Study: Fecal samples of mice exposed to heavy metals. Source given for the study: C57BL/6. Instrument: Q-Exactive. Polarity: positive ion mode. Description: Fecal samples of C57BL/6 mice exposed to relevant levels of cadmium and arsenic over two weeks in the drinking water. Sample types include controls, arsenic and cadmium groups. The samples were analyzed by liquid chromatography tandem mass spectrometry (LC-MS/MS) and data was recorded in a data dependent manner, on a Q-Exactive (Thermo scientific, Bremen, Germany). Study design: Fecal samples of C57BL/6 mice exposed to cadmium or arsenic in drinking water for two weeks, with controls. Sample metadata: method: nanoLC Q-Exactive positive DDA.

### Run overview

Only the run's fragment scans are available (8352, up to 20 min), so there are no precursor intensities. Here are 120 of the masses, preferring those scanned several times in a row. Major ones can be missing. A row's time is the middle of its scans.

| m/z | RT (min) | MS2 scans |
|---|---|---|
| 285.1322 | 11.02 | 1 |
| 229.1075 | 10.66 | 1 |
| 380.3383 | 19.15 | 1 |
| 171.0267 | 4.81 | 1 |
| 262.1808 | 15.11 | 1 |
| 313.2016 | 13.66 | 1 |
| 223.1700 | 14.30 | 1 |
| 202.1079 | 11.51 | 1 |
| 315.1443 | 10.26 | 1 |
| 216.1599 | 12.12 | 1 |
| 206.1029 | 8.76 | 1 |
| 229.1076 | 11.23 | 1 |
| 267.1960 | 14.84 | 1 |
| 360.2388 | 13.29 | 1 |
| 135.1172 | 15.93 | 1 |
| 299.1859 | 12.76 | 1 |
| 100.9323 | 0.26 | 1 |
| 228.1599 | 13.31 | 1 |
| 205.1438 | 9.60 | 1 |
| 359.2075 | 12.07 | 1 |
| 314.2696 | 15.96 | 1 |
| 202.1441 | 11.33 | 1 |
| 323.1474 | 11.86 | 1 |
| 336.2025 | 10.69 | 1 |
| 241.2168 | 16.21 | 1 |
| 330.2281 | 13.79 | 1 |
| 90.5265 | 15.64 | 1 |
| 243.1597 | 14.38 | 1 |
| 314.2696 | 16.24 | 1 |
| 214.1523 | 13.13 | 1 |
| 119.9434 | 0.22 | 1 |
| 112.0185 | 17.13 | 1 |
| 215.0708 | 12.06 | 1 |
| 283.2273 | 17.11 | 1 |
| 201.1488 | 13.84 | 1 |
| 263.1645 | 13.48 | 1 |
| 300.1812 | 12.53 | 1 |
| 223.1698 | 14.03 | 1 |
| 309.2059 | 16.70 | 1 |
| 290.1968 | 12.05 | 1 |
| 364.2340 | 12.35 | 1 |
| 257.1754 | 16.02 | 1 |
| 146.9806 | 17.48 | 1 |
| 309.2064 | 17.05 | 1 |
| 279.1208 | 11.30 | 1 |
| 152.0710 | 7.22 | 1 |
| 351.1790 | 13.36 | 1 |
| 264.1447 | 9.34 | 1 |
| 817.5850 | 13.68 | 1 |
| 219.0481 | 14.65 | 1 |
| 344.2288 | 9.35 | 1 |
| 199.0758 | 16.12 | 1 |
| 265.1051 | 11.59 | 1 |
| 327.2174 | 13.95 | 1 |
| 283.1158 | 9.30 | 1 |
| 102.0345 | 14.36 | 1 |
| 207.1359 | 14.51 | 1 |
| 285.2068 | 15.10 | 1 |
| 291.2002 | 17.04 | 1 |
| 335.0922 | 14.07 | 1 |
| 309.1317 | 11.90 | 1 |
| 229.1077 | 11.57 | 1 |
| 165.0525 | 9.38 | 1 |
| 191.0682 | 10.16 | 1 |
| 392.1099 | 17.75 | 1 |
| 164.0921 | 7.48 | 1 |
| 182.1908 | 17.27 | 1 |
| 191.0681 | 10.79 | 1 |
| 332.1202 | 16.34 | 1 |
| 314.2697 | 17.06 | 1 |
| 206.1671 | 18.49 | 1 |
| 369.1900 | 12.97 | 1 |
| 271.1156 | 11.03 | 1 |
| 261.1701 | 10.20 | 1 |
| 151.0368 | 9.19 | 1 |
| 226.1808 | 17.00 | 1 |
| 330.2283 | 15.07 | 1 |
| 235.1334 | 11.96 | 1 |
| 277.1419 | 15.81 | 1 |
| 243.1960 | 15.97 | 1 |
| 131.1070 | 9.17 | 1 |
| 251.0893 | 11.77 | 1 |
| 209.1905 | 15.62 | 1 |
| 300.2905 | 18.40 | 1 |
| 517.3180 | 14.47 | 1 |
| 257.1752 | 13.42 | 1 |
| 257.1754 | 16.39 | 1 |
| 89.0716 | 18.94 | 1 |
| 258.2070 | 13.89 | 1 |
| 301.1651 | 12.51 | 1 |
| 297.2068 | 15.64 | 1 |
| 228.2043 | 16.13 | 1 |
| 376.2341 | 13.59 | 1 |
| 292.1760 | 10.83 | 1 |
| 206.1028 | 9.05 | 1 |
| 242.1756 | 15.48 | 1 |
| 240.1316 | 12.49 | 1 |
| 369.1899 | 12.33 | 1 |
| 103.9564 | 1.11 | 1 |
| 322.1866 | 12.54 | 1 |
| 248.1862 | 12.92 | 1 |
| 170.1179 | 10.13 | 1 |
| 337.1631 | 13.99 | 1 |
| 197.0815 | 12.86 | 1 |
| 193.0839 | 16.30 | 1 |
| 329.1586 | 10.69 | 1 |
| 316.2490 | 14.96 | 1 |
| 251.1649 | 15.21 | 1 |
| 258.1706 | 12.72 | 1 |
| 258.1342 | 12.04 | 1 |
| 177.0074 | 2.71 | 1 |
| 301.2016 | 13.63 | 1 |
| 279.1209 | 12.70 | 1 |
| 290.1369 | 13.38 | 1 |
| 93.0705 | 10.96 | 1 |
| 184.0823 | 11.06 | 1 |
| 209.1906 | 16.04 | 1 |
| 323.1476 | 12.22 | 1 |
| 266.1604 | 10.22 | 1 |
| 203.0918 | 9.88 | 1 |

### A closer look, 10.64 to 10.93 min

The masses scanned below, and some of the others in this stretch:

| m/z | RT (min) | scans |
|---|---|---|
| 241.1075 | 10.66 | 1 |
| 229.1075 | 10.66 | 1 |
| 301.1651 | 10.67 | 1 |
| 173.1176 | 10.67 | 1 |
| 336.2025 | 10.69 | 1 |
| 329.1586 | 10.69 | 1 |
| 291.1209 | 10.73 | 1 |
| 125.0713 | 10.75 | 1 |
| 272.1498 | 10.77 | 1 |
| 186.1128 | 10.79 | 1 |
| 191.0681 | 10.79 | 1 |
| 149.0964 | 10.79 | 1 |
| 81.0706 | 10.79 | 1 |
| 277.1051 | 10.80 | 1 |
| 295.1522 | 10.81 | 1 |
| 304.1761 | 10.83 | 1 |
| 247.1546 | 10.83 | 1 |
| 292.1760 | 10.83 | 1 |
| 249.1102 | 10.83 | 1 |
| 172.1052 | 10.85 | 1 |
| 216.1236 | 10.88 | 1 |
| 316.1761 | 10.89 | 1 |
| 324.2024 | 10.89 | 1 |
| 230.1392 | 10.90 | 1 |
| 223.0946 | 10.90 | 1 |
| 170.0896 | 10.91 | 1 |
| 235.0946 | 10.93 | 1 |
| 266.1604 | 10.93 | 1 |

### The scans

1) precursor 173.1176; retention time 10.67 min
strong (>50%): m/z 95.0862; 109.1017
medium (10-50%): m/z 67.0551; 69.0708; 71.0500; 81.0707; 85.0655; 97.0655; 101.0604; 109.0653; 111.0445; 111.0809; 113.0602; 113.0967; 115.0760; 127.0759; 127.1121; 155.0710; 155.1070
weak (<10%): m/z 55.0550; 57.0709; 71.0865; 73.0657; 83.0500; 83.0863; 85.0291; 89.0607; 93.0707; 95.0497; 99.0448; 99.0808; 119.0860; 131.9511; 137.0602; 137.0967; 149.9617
Composition C9H17O3+; not identified further. Confidence 1.00.
Assigned peaks: 155.1070 C9H15O2+ loss of H2O | 137.0967 C9H13O+ loss of 2 H2O | 127.1121 C8H15O+ loss of CH2O2 | 127.0759 C7H11O2+ loss of C2H6O | 119.0860 C9H11+ loss of 3 H2O | 115.0760 C6H11O2+ loss of C3H6O | 113.0967 C7H13O+ loss of C2H4O2 | 113.0602 C6H9O2+ loss of C3H8O | 111.0809 C7H11O+ loss of C2H6O2 | 111.0445 C6H7O2+ | 109.1017 C8H13+ loss of CH2O2 + H2O | 109.0653 C7H9O+ | 101.0604 C5H9O2+ loss of C4H8O | 99.0808 C6H11O+ loss of C3H6O2 | 99.0448 C5H7O2+ loss of C4H10O | 97.0655 C6H9O+ loss of C3H8O2 | 95.0862 C7H11+ loss of C2H6O3 | 95.0497 C6H7O+ | 93.0707 C7H9+ | 89.0607 C4H9O2+ loss of C5H8O | 85.0655 C5H9O+ loss of C4H8O2 | 85.0291 C4H5O2+ loss of C5H12O | 83.0863 C6H11+ loss of C3H6O3 | 83.0500 C5H7O+ loss of C4H10O2 | 81.0707 C6H9+ loss of C3H8O3 | 73.0657 C4H9O+ loss of C5H8O2 | 71.0865 C5H11+ loss of C4H6O3 | 71.0500 C4H7O+ loss of C5H10O2 | 69.0708 C5H9+ loss of C4H8O3 | 67.0551 C5H7+ loss of C4H10O3 | 57.0709 C4H9+ loss of C5H8O3 | 55.0550 C4H7+ loss of C5H10O3

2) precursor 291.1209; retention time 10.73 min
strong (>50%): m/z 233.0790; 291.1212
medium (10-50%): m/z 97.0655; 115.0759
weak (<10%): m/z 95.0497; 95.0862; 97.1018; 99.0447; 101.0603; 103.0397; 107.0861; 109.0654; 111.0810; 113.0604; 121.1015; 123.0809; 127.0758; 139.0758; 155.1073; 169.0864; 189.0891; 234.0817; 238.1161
Tentative composition C14H20NaO5+. Confidence 0.84.
Assigned peaks: 291.1212 precursor | 233.0790 C11H14NaO4+ loss of C3H6O | 189.0891 C10H14NaO2+ loss of C4H6O3 | 169.0864 C9H13O3+ loss of C5H7NaO2 | 155.1073 C9H15O2+ loss of C5H5NaO3 | 121.1015 C9H13+ loss of C5H7NaO5 | 115.0759 C6H11O2+ loss of C8H9NaO3 | 113.0604 C6H9O2+ loss of C8H11NaO3 | 109.0654 C7H9O+ loss of C7H11NaO4 | 101.0603 C5H9O2+ loss of C9H11NaO3 | 97.1018 C7H13+ loss of C7H7NaO5 | 97.0655 C6H9O+ loss of C8H11NaO4 | 95.0862 C7H11+ loss of C7H9NaO5

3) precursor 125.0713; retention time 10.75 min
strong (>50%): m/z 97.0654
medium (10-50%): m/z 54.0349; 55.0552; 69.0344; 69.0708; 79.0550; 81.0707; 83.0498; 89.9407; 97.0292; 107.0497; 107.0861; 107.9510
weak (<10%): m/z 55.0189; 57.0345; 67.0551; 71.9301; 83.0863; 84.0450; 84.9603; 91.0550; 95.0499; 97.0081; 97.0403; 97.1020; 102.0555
Likely formula C6H8N2O ([M+H]+, ion C6H9N2O+).

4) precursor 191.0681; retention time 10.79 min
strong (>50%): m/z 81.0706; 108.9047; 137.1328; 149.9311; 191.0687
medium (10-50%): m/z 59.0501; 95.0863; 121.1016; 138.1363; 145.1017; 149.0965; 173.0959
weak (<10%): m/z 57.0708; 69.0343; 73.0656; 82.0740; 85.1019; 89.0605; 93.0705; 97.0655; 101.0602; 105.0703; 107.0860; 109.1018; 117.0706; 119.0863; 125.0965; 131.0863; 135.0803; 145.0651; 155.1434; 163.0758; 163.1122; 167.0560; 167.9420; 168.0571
Composition C9H12NaO3+; not identified further. Another ion of the same compound would help confirm this. Much of the strong signal is not assigned to this ion.

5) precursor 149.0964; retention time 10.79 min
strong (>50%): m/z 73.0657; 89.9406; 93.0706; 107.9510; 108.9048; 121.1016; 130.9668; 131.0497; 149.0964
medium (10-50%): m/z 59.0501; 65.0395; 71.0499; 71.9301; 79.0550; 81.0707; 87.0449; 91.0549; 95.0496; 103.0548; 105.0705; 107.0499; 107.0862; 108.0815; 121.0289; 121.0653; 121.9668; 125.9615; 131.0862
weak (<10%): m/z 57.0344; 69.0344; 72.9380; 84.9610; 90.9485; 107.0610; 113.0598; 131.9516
Composition C10H13O+; not identified further. This scan alone may not settle the call.

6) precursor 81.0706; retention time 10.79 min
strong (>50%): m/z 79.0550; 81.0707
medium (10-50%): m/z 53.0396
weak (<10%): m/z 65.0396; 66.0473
Composition C6H9+; not identified further. May be an in-source fragment.

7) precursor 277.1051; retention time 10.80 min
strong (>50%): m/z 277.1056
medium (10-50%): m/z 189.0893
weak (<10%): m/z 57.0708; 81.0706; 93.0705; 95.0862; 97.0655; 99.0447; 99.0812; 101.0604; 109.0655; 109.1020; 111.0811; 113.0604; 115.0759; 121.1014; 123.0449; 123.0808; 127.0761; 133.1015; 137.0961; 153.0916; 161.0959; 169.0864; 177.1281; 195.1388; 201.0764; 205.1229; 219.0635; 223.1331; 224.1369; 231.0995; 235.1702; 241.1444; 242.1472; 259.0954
Likely formula C13H18O5 ([M+Na]+, ion C13H18NaO5+). Confidence 0.83.
Assigned peaks: 277.1056 precursor | 259.0954 C13H16NaO4+ loss of H2O | 231.0995 C12H16NaO3+ loss of CH2O2 | 219.0635 C10H12NaO4+ loss of C3H6O | 201.0764 C9H13O5+ loss of C4H5Na | 189.0893 C10H14NaO2+ loss of C3H4O3 | 169.0864 C9H13O3+ loss of C4H5NaO2 | 153.0916 C9H13O2+ loss of C4H5NaO3 | 137.0961 C9H13O+ loss of C4H5NaO4 | 133.1015 C10H13+ loss of C3H5NaO5 | 127.0761 C7H11O2+ loss of C6H7NaO3 | 123.0449 C7H7O2+ loss of C6H11NaO3 | 121.1014 C9H13+ loss of C4H5NaO5 | 115.0759 C6H11O2+ loss of C7H7NaO3 | 113.0604 C6H9O2+ loss of C7H9NaO3 | 111.0811 C7H11O+ loss of C6H7NaO4 | 109.1020 C8H13+ loss of C5H5NaO5 | 109.0655 C7H9O+ loss of C6H9NaO4 | 101.0604 C5H9O2+ loss of C8H9NaO3 | 99.0812 C6H11O+ loss of C7H7NaO4 | 99.0447 C5H7O2+ loss of C8H11NaO3 | 97.0655 C6H9O+ loss of C7H9NaO4 | 95.0862 C7H11+ loss of C6H7NaO5 | 93.0705 C7H9+ loss of C6H9NaO5 | 81.0706 C6H9+ loss of C7H9NaO5 | 57.0708 C4H9+

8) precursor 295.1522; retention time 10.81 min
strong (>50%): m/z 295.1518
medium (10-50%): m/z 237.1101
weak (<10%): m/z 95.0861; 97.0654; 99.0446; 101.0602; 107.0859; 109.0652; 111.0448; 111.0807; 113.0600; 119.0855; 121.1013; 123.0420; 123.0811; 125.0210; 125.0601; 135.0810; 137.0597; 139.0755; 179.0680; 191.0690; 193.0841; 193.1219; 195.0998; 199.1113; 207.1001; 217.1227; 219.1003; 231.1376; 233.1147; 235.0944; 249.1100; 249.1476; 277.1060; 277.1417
Tentative composition C14H24NaO5+. Confidence 0.84.
Assigned peaks: 295.1518 precursor | 277.1417 C14H22NaO4+ loss of H2O | 249.1100 C12H18NaO4+ loss of C2H6O | 237.1101 C11H18NaO4+ loss of C3H6O | 235.0944 C11H16NaO4+ loss of C3H8O | 219.1003 C11H16NaO3+ loss of C3H8O2 | 217.1227 C14H17O2+ | 195.0998 C9H16NaO3+ loss of C5H8O2 | 179.0680 C8H12NaO3+ loss of C6H12O2 | 139.0755 C8H11O2+ loss of C6H13NaO3 | 137.0597 C8H9O2+ | 125.0601 C7H9O2+ loss of C7H15NaO3 | 123.0420 C5H8NaO2+ loss of C9H16O3 | 119.0855 C9H11+ | 113.0600 C6H9O2+ loss of C8H15NaO3 | 111.0448 C6H7O2+ loss of C8H17NaO3 | 109.0652 C7H9O+ loss of C7H15NaO4 | 97.0654 C6H9O+ loss of C8H15NaO4 | 95.0861 C7H11+

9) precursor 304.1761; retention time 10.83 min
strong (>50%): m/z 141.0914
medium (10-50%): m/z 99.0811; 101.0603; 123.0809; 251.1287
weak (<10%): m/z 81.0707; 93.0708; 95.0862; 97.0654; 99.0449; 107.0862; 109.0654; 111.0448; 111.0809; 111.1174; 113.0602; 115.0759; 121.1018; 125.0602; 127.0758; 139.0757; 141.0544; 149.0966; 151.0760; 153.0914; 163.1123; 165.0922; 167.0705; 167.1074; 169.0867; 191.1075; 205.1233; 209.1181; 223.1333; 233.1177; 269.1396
Likely formula C14H22O6 ([M+NH4]+, ion C14H26NO6+). Confidence 0.96.
Assigned peaks: 251.1287 C14H19O4+ loss of 2 H2O + NH3 | 233.1177 C14H17O3+ | 209.1181 C12H17O3+ | 205.1233 C13H17O2+ | 191.1075 C12H15O2+ | 141.0914 C8H13O2+ loss of C6H13NO4 | 115.0759 C6H11O2+ loss of C8H15NO4 | 113.0602 C6H9O2+ loss of C8H17NO4 | 111.0448 C6H7O2+ loss of C8H19NO4 | 109.0654 C7H9O+ loss of C7H17NO5 | 101.0603 C5H9O2+ | 99.0811 C6H11O+ | 97.0654 C6H9O+ | 95.0862 C7H11+ | 81.0707 C6H9+

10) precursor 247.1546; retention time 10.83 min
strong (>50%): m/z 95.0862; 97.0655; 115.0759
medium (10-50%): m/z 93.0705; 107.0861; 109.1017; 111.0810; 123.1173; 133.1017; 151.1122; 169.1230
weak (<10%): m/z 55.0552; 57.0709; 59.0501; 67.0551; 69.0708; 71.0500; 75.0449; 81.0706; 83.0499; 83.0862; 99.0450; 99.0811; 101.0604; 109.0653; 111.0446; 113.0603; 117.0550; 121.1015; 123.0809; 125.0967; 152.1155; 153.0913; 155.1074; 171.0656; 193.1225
Likely formula C12H22O5 ([M+H]+, ion C12H23O5+). Confidence 0.84.
Assigned peaks: 169.1230 C10H17O2+ loss of C2H6O3 | 155.1074 C9H15O2+ loss of C3H8O3 | 153.0913 C9H13O2+ | 151.1122 C10H15O+ | 133.1017 C10H13+ | 125.0967 C8H13O+ loss of C4H10O4 | 123.1173 C9H15+ loss of C3H8O5 | 121.1015 C9H13+ | 117.0550 C5H9O3+ loss of C7H14O2 | 115.0759 C6H11O2+ loss of C6H12O3 | 113.0603 C6H9O2+ loss of C6H14O3 | 111.0810 C7H11O+ loss of C5H12O4 | 111.0446 C6H7O2+ | 109.1017 C8H13+ loss of C4H10O5 | 109.0653 C7H9O+ | 107.0861 C8H11+ | 101.0604 C5H9O2+ loss of C7H14O3 | 99.0811 C6H11O+ loss of C6H12O4 | 97.0655 C6H9O+ loss of C6H14O4 | 95.0862 C7H11+ loss of C5H12O5 | 93.0705 C7H9+ | 83.0499 C5H7O+ loss of C7H16O4 | 81.0706 C6H9+ loss of C6H14O5 | 75.0449 C3H7O2+ loss of C9H16O3 | 71.0500 C4H7O+ loss of C8H16O4 | 69.0708 C5H9+ loss of C7H14O5 | 67.0551 C5H7+ loss of C7H16O5 | 59.0501 C3H7O+ loss of C9H16O4 | 57.0709 C4H9+ loss of C8H14O5

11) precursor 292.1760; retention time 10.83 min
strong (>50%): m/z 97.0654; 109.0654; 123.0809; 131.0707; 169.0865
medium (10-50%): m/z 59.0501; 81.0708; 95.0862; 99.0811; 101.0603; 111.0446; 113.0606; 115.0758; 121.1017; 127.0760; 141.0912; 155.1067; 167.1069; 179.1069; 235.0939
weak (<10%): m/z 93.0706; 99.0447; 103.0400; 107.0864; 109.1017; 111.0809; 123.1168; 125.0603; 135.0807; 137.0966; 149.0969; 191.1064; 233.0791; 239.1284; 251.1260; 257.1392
Likely formula C13H22O6 ([M+NH4]+, ion C13H26NO6+). Confidence 0.78.
Assigned peaks: 239.1284 C13H19O4+ loss of 2 H2O + NH3 | 179.1069 C11H15O2+ | 167.1069 C10H15O2+ | 155.1067 C9H15O2+ loss of C4H11NO4 | 149.0969 C10H13O+ | 141.0912 C8H13O2+ loss of C5H13NO4 | 137.0966 C9H13O+ | 131.0707 C6H11O3+ loss of C7H15NO3 | 127.0760 C7H11O2+ loss of C6H15NO4 | 125.0603 C7H9O2+ | 123.1168 C9H15+ loss of C4H11NO6 | 121.1017 C9H13+ | 115.0758 C6H11O2+ loss of C7H15NO4 | 113.0606 C6H9O2+ loss of C7H17NO4 | 111.0809 C7H11O+ loss of C6H15NO5 | 111.0446 C6H7O2+ | 109.1017 C8H13+ loss of C5H13NO6 | 109.0654 C7H9O+ | 107.0864 C8H11+ | 101.0603 C5H9O2+ loss of C8H17NO4 | 99.0811 C6H11O+ loss of C7H15NO5 | 99.0447 C5H7O2+ loss of C8H19NO4 | 97.0654 C6H9O+ loss of C7H17NO5 | 95.0862 C7H11+ loss of C6H15NO6 | 93.0706 C7H9+ | 81.0708 C6H9+ | 59.0501 C3H7O+

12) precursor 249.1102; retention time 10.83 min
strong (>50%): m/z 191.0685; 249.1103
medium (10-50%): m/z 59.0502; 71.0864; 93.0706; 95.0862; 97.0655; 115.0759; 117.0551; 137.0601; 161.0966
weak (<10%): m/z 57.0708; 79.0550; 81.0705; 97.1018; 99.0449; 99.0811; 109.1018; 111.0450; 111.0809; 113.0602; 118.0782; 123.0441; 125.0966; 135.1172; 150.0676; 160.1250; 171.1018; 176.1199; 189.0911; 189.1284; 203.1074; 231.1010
Likely formula C12H18O4 ([M+Na]+, ion C12H18NaO4+). Confidence 0.92.
Assigned peaks: 249.1103 precursor | 231.1010 C12H16NaO3+ loss of H2O | 191.0685 C9H12NaO3+ loss of C3H6O | 161.0966 C11H13O+ | 137.0601 C8H9O2+ loss of C4H9NaO2 | 135.1172 C10H15+ loss of C2H3NaO4 | 123.0441 C7H7O2+ loss of C5H11NaO2 | 117.0551 C5H9O3+ loss of C7H9NaO | 115.0759 C6H11O2+ loss of C6H7NaO2 | 113.0602 C6H9O2+ loss of C6H9NaO2 | 109.1018 C8H13+ loss of C4H5NaO4 | 99.0811 C6H11O+ loss of C6H7NaO3 | 97.0655 C6H9O+ loss of C6H9NaO3 | 95.0862 C7H11+ loss of C5H7NaO4 | 93.0706 C7H9+ loss of C5H9NaO4 | 79.0550 C6H7+ loss of C6H11NaO4 | 71.0864 C5H11+ loss of C7H7NaO4 | 59.0502 C3H7O+ loss of C9H11NaO3 | 57.0708 C4H9+ loss of C8H9NaO4

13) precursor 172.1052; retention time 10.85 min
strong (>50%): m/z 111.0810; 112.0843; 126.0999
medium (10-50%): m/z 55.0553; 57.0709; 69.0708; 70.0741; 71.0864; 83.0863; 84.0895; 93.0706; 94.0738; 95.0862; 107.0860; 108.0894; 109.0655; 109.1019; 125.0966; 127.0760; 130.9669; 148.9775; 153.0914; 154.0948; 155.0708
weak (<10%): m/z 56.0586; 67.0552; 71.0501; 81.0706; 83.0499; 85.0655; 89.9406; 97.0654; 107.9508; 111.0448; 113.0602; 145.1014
Likely formula C9H14O3 ([M+H]+, ion C9H15O3+). What was isolated is the M+1 isotope of that ion. Confidence 0.84.

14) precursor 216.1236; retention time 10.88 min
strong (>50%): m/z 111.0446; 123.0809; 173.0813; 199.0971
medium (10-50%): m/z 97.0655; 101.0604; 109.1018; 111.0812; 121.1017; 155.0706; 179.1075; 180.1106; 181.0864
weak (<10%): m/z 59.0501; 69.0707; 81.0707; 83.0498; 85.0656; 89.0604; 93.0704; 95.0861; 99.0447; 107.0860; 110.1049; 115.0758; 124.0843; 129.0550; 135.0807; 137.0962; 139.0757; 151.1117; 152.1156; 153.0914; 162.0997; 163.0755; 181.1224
Composition C10H18NO4+; not identified further. Confidence 1.00.
Assigned peaks: 199.0971 C10H15O4+ loss of NH3 | 181.0864 C10H13O3+ loss of H2O + NH3 | 173.0813 C8H13O4+ loss of C2H5N | 155.0706 C8H11O3+ loss of C2H7NO | 153.0914 C9H13O2+ loss of CH5NO2 | 139.0757 C8H11O2+ loss of C2H7NO2 | 137.0962 C9H13O+ loss of CH5NO3 | 129.0550 C6H9O3+ loss of C4H9NO | 121.1017 C9H13+ loss of CH5NO4 | 111.0812 C7H11O+ loss of C3H7NO3 | 111.0446 C6H7O2+ loss of C4H11NO2 | 109.1018 C8H13+ loss of C2H5NO4 | 101.0604 C5H9O2+ loss of C5H9NO2 | 97.0655 C6H9O+ loss of C4H9NO3 | 95.0861 C7H11+ loss of C3H7NO4 | 93.0704 C7H9+ loss of C3H9NO4 | 89.0604 C4H9O2+ loss of C6H9NO2 | 83.0498 C5H7O+ loss of C5H11NO3

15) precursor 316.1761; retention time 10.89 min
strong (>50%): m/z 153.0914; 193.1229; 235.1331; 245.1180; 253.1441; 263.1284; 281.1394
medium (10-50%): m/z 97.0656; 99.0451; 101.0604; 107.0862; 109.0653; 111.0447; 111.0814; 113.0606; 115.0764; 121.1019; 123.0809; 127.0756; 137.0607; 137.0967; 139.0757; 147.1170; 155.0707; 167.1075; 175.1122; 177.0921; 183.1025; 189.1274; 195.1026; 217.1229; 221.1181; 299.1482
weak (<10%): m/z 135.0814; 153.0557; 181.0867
Composition C15H26NO6+; not identified further. Confidence 1.00.
Assigned peaks: 281.1394 C15H21O5+ loss of H2O + NH3 | 263.1284 C15H19O4+ loss of 2 H2O + NH3 | 253.1441 C14H21O4+ loss of CH5NO2 | 245.1180 C15H17O3+ | 235.1331 C14H19O3+ | 221.1181 C13H17O3+ | 217.1229 C14H17O2+ | 195.1026 C11H15O3+ loss of C4H11NO3 | 193.1229 C12H17O2+ loss of C3H9NO4 | 183.1025 C10H15O3+ loss of C5H11NO3 | 181.0867 C10H13O3+ loss of C5H13NO3 | 175.1122 C12H15O+ | 167.1075 C10H15O2+ loss of C5H11NO4 | 155.0707 C8H11O3+ loss of C7H15NO3 | 153.0914 C9H13O2+ loss of C6H13NO4 | 153.0557 C8H9O3+ loss of C7H17NO3 | 147.1170 C11H15+ loss of C4H11NO6 | 139.0757 C8H11O2+ loss of C7H15NO4 | 137.0967 C9H13O+ loss of C6H13NO5 | 137.0607 C8H9O2+ loss of C7H17NO4 | 135.0814 C9H11O+ loss of C6H15NO5 | 127.0756 C7H11O2+ loss of C8H15NO4 | 121.1019 C9H13+ loss of C6H13NO6 | 115.0764 C6H11O2+ | 113.0606 C6H9O2+ | 111.0814 C7H11O+ | 111.0447 C6H7O2+ | 109.0653 C7H9O+ | 107.0862 C8H11+ | 101.0604 C5H9O2+ | 99.0451 C5H7O2+ | 97.0656 C6H9O+

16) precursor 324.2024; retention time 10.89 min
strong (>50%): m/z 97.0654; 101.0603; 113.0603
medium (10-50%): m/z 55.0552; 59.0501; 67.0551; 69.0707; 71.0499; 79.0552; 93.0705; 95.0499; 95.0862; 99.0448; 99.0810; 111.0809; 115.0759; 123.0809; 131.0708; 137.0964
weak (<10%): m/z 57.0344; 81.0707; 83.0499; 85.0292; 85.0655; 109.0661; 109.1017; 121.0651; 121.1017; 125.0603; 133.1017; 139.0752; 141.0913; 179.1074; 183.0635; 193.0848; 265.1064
Likely formula C14H26O7 ([M+NH4]+, ion C14H30NO7+). Confidence 0.92.
Assigned peaks: 141.0913 C8H13O2+ | 137.0964 C9H13O+ | 133.1017 C10H13+ | 131.0708 C6H11O3+ loss of C8H19NO4 | 125.0603 C7H9O2+ | 121.1017 C9H13+ | 121.0651 C8H9O+ | 115.0759 C6H11O2+ | 113.0603 C6H9O2+ | 111.0809 C7H11O+ | 109.0661 C7H9O+ | 101.0603 C5H9O2+ | 99.0810 C6H11O+ | 99.0448 C5H7O2+ | 97.0654 C6H9O+ | 95.0862 C7H11+ | 95.0499 C6H7O+ | 93.0705 C7H9+ | 85.0655 C5H9O+ | 85.0292 C4H5O2+ | 81.0707 C6H9+ | 79.0552 C6H7+ | 71.0499 C4H7O+ | 69.0707 C5H9+ | 67.0551 C5H7+ | 59.0501 C3H7O+ | 57.0344 C3H5O+ | 55.0552 C4H7+

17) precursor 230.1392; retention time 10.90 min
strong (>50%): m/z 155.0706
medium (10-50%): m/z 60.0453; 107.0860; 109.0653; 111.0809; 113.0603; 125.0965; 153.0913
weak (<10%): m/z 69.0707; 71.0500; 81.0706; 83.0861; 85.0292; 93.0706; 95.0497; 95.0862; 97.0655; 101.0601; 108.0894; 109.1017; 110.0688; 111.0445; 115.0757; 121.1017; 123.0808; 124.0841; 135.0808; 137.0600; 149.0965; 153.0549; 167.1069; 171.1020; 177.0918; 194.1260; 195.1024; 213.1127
Composition C11H20NO4+; not identified further. Confidence 1.00.
Assigned peaks: 195.1024 C11H15O3+ loss of H2O + NH3 | 177.0918 C11H13O2+ loss of 2 H2O + NH3 | 171.1020 C9H15O3+ loss of C2H5NO | 167.1069 C10H15O2+ loss of CH5NO2 | 155.0706 C8H11O3+ loss of C3H9NO | 153.0913 C9H13O2+ loss of C2H7NO2 | 135.0808 C9H11O+ | 125.0965 C8H13O+ loss of C3H7NO3 | 115.0757 C6H11O2+ loss of C5H9NO2 | 113.0603 C6H9O2+ loss of C5H11NO2 | 111.0809 C7H11O+ loss of C4H9NO3 | 111.0445 C6H7O2+ loss of C5H13NO2 | 109.0653 C7H9O+ loss of C4H11NO3 | 107.0860 C8H11+ loss of C3H9NO4 | 101.0601 C5H9O2+ loss of C6H11NO2 | 97.0655 C6H9O+ loss of C5H11NO3 | 95.0862 C7H11+ loss of C4H9NO4 | 93.0706 C7H9+ loss of C4H11NO4 | 83.0861 C6H11+ loss of C5H9NO4

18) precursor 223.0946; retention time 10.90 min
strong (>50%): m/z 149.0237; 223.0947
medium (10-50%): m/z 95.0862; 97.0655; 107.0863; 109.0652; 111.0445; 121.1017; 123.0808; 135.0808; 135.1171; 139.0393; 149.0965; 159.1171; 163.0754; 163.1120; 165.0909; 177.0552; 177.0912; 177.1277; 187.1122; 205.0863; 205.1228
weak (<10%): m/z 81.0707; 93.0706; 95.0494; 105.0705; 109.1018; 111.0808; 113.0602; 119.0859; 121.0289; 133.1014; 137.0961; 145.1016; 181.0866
Tentative composition C10H16NaO4+. Confidence 0.55.
Assigned peaks: 223.0947 precursor | 181.0866 C10H13O3+ | 163.0754 C10H11O2+ | 149.0965 C10H13O+ | 139.0393 C7H7O3+ | 137.0961 C9H13O+ loss of CH3NaO3 | 135.0808 C9H11O+ | 121.1017 C9H13+ loss of CH3NaO4 | 121.0289 C7H5O2+ | 119.0859 C9H11+ | 113.0602 C6H9O2+ loss of C4H7NaO2 | 111.0808 C7H11O+ loss of C3H5NaO3 | 111.0445 C6H7O2+ loss of C4H9NaO2 | 109.1018 C8H13+ loss of C2H3NaO4 | 109.0652 C7H9O+ loss of C3H7NaO3 | 107.0863 C8H11+ loss of C2H5NaO4 | 105.0705 C8H9+ | 97.0655 C6H9O+ loss of C4H7NaO3 | 95.0862 C7H11+ loss of C3H5NaO4 | 95.0494 C6H7O+ loss of C4H9NaO3 | 93.0706 C7H9+ loss of C3H7NaO4 | 81.0707 C6H9+ loss of C4H7NaO4

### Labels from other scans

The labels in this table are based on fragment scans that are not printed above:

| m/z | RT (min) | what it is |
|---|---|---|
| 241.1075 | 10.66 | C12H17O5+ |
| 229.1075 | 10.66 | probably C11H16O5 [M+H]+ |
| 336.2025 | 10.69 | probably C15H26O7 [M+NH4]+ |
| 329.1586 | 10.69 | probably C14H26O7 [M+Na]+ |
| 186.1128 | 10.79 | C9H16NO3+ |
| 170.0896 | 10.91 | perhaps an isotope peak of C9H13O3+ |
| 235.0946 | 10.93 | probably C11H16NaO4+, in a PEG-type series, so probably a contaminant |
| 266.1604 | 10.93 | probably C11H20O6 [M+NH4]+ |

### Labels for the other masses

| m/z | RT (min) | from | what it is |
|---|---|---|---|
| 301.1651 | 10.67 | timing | probably [M+H-H2O]+ of the molecule that gives 336.2025 (C15H26O7) |
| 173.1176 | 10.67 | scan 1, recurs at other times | C9H17O3+ (perhaps background, or a peak's tail) |
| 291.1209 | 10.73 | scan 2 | tentatively C14H20NaO5+ |
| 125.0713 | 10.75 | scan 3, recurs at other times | probably C6H8N2O [M+H]+ (perhaps background, or a peak's tail) |
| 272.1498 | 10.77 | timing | probably [M+NH4]+ of the molecule that gives 277.1051 (C13H18O5) |
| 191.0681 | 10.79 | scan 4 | probably C9H12NaO3+ (the spectrum may be mixed), in a PEG-type series, so probably a contaminant |
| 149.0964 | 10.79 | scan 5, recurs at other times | probably C10H13O+ (perhaps background, or a peak's tail) |
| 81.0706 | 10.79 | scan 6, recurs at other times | probably C6H9+ (perhaps background, or a peak's tail) |
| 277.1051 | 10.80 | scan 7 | probably C13H18O5 [M+Na]+ |
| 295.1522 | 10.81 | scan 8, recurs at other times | tentatively C14H24NaO5+ (perhaps background, or a peak's tail) |
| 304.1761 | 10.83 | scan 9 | probably C14H22O6 [M+NH4]+ |
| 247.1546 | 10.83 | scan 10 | probably C12H22O5 [M+H]+ |
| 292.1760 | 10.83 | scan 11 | probably C13H22O6 [M+NH4]+ |
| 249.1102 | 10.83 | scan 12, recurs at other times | probably C12H18O4 [M+Na]+ (perhaps background, or a peak's tail) |
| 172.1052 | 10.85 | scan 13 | perhaps an isotope peak of C9H15O3+ |
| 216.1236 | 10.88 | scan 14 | C10H18NO4+ |
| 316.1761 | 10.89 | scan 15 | C15H26NO6+ |
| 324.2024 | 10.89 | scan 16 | probably C14H26O7 [M+NH4]+ |
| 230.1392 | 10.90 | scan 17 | C11H20NO4+ |
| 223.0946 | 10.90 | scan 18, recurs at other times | tentatively C10H16NaO4+ (perhaps background, or a peak's tail) |

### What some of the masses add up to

- At 10.69 min, 2 masses probably come from one molecule, C15H26O7: 336.2025 [M+NH4]+ and 301.1651 [M+H-H2O]+.
- At 10.80 min, 2 masses probably come from one molecule, C13H18O5: 277.1051 [M+Na]+ and 272.1498 [M+NH4]+.